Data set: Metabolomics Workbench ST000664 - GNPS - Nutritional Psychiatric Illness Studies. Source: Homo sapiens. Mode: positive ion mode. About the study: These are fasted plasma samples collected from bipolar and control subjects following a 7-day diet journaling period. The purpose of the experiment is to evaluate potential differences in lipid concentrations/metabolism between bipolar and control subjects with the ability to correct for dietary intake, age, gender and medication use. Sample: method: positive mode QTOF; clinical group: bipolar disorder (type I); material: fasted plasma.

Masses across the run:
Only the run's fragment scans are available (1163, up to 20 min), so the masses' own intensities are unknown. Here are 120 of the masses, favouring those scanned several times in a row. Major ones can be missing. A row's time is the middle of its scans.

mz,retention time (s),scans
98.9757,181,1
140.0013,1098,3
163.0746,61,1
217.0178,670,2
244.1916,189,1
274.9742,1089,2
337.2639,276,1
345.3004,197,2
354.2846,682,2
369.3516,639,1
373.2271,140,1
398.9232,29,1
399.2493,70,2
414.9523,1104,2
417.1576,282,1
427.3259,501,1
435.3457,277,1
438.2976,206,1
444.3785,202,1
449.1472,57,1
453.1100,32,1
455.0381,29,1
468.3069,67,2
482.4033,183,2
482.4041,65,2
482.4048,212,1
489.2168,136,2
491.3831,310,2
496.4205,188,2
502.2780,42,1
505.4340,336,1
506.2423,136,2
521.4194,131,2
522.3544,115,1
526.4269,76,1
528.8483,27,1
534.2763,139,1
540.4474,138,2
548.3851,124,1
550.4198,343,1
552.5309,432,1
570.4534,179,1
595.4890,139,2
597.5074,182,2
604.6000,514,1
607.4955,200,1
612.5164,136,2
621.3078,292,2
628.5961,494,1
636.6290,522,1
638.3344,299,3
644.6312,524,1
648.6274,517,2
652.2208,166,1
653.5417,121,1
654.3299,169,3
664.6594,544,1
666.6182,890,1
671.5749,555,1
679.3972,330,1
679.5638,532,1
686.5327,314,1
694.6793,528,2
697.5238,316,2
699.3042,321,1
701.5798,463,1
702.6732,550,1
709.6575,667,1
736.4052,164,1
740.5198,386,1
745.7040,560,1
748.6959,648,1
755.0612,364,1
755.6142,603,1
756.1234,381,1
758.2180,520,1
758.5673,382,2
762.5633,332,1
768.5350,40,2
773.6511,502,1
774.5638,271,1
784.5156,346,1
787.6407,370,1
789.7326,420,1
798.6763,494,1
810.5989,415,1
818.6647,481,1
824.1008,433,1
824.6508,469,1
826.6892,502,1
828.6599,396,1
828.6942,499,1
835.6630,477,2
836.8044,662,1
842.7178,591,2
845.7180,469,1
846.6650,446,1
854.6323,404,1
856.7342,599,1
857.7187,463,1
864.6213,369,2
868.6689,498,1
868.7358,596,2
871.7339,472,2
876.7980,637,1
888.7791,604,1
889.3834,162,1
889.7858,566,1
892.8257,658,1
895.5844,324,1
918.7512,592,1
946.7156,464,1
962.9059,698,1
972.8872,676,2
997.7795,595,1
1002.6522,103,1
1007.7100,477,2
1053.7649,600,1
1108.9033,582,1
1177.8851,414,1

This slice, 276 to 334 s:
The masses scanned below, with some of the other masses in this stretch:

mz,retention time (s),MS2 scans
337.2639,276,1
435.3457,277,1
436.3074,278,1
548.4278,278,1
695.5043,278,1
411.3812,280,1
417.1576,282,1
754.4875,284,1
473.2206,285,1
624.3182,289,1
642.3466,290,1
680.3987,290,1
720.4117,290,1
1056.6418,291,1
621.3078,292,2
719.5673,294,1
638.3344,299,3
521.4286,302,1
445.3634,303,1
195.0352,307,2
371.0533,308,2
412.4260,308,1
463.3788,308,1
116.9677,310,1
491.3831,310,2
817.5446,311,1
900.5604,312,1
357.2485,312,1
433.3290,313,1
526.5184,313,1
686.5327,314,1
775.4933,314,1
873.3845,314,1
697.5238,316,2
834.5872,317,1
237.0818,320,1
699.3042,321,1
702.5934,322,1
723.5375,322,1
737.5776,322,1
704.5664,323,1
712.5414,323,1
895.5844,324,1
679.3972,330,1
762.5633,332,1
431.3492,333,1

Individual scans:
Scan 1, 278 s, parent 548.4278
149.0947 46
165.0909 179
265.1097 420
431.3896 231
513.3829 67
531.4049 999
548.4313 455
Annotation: vitamin e succinate, Cc1c(C)c2c(c(C)c1OC(=O)CCC(=O)O)CCC(C)(CCCC(C)CCCC(C)CCCC(C)C)O2 or a close isomer (C33H54O5, [M+NH4]+). Class: Prenol lipids.
Peak formulas, by exact mass: m/z 165.0909 C10H13O2+; m/z 431.3896 C29H51O2+; m/z 531.4049 C33H55O5+ (loss of NH3); m/z 548.4313 precursor

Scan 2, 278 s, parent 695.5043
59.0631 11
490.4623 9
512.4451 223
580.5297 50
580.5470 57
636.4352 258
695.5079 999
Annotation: C37H73N2NaO6P+; most likely C37H73N2O6P as [M+Na]+. No structure assigned. Class: Sphingolipids.
Peak formulas, by exact mass: m/z 636.4352 C34H64NNaO6P+ (loss of C3H9N); m/z 695.5079 precursor

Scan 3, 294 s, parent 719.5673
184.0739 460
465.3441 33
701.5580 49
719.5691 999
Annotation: C39H80N2O7P+; most likely C39H79N2O7P as [M+H]+. No structure assigned.
Peak formulas, by exact mass: m/z 184.0739 C5H15NO4P+; m/z 465.3441 C23H50N2O5P+; m/z 701.5580 C39H78N2O6P+ (loss of H2O); m/z 719.5691 precursor

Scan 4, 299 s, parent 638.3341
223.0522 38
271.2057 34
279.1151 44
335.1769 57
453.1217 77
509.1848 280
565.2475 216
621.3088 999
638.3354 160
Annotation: Ion formula probably C33H54NO7P2+.
Structure candidates for C33H50O7P2 [M+NH4]+, most likely first: CC(C)(C)c1ccc(OP2OCC3(CO2)COP(=O)(Oc2ccc(C(C)(C)C)cc2C(C)(C)C)OC3)c(C(C)(C)C)c1, p=0.39; something else, p=0.61
Peak formulas, by exact mass: m/z 279.1151 C15H20O3P+; m/z 453.1217 C21H27O7P2+; m/z 509.1848 C25H35O7P2+; m/z 565.2475 C29H43O7P2+ (loss of C4H11N); m/z 621.3088 C33H51O7P2+ (loss of NH3); m/z 638.3354 precursor

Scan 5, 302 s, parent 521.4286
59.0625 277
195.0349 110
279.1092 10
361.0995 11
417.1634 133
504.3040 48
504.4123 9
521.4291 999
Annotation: Ion formula probably C31H57N2O4+. This ion alone may not settle the call.

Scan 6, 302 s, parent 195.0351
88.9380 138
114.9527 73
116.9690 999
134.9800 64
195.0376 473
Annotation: Reads as inorganic or metal-containing ion.

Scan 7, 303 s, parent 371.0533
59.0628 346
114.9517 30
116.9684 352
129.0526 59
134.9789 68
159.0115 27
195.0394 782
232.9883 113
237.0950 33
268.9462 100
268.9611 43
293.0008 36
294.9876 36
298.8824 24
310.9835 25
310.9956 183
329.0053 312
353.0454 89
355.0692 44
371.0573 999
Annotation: Reads as metal adduct ion. A better scan would help confirm this.

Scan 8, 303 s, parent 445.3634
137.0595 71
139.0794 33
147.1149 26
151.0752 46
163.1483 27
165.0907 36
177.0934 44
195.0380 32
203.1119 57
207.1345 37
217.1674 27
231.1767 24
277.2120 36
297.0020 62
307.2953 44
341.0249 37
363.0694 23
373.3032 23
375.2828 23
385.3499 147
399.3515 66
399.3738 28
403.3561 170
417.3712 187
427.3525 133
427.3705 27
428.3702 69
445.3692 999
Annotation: Ion formula C29H49O3+; adduct and structure open. A better scan would help confirm this.

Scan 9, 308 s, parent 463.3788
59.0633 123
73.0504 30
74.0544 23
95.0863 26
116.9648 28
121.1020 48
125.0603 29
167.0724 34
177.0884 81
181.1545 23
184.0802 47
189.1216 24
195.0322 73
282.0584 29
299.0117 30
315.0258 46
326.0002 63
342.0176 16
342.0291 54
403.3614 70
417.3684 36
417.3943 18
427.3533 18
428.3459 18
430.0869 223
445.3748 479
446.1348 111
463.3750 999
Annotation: Mass differences fit C2H4O2 to 403.3614. Small ions: 121.1020 C9H13+, 95.0863 C7H11+.

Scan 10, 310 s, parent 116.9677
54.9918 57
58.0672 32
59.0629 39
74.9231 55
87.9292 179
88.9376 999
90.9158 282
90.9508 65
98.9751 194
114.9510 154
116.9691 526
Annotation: Reads as inorganic or metal-containing ion.

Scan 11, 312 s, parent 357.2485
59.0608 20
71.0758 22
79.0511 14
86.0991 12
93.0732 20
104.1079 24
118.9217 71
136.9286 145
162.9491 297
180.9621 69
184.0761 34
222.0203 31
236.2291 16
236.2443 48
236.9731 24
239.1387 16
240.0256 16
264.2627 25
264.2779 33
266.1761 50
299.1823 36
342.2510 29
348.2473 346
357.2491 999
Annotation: Small ions: 104.1079 C5H14NO+, 59.0608 C2H7N2+.

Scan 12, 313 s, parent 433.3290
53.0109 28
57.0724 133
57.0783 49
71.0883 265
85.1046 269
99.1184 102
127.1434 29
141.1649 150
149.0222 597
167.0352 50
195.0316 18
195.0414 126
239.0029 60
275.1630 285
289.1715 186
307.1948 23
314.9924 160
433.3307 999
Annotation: Ion formula C27H45O4+; adduct and structure open. A better scan would help confirm this.

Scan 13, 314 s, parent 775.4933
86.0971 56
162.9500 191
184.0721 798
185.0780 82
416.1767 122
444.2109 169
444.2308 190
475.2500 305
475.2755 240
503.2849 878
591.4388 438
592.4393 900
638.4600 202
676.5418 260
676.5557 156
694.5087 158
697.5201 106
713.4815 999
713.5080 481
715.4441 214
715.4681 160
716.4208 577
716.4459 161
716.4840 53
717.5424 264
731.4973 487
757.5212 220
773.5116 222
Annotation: Mass differences fit C3H9N to 716.4208. Small ions: 86.0971 C5H12N+.

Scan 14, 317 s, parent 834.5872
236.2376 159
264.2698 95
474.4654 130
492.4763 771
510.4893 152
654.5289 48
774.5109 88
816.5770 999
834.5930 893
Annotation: Ion formula C44H84NO13+; adduct and structure open. Class: Sphingolipids.
Peak formulas, by exact mass: m/z 236.2376 C16H30N+; m/z 264.2698 C18H34N+; m/z 474.4654 C32H60NO+; m/z 492.4763 C32H62NO2+; m/z 510.4893 C32H64NO3+; m/z 654.5289 C38H72NO7+; m/z 834.5930 precursor

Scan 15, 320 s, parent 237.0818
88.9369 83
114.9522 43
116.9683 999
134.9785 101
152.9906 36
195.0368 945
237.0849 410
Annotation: Reads as inorganic or metal-containing ion.

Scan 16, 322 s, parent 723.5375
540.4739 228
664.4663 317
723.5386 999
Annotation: C39H77N2NaO6P+; most likely C39H77N2O6P as [M+Na]+. No structure assigned. Class: Sphingolipids.
Peak formulas, by exact mass: m/z 664.4663 C36H68NNaO6P+ (loss of C3H9N); m/z 723.5386 precursor

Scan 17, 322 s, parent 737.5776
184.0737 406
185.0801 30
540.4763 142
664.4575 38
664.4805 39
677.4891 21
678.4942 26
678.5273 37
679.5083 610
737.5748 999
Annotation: Formula candidates: C39H82N2O8P+, score 0.10.

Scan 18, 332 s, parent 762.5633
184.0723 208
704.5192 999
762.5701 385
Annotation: Likely the lipid PS O-35:1 (C41H80NO9P, [M+H]+).
Peak formulas, by exact mass: m/z 704.5192 C38H75NO8P+ (loss of C3H6O); m/z 762.5701 precursor

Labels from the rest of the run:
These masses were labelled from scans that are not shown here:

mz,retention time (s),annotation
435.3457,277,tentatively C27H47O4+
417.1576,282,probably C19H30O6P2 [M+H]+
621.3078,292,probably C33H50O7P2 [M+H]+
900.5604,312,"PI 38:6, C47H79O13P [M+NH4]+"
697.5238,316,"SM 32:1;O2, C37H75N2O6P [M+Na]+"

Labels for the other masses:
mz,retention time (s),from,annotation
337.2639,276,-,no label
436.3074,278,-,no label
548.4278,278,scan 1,"vitamin e succinate or an isomer, C33H54O5 [M+NH4]+"
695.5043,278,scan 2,probably C37H73N2O6P [M+Na]+
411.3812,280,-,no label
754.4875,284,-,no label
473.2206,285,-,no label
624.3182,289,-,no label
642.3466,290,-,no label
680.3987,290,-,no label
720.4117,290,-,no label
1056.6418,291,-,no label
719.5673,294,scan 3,probably C39H79N2O7P [M+H]+
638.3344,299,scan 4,tentatively C33H54NO7P2+
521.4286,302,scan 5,tentatively C31H57N2O4+
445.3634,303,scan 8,probably C29H49O3+
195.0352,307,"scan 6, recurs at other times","probably an inorganic or metal-containing ion (perhaps background, or a peak's tail)"
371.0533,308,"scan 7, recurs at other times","probably a metal adduct ion (perhaps background, or a peak's tail)"
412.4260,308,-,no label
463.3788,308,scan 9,no label
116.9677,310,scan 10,probably an inorganic or metal-containing ion
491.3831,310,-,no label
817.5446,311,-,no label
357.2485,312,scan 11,no label
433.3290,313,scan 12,probably C27H45O4+
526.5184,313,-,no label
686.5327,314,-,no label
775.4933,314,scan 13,no label
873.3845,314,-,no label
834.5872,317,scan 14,C44H84NO13+
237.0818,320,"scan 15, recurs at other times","probably an inorganic or metal-containing ion (perhaps background, or a peak's tail)"
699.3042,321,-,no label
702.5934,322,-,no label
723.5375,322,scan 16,probably C39H77N2O6P [M+Na]+
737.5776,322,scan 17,no label
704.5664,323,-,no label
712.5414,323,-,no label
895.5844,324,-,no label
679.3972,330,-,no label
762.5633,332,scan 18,"likely PS O-35:1, C41H80NO9P [M+H]+"
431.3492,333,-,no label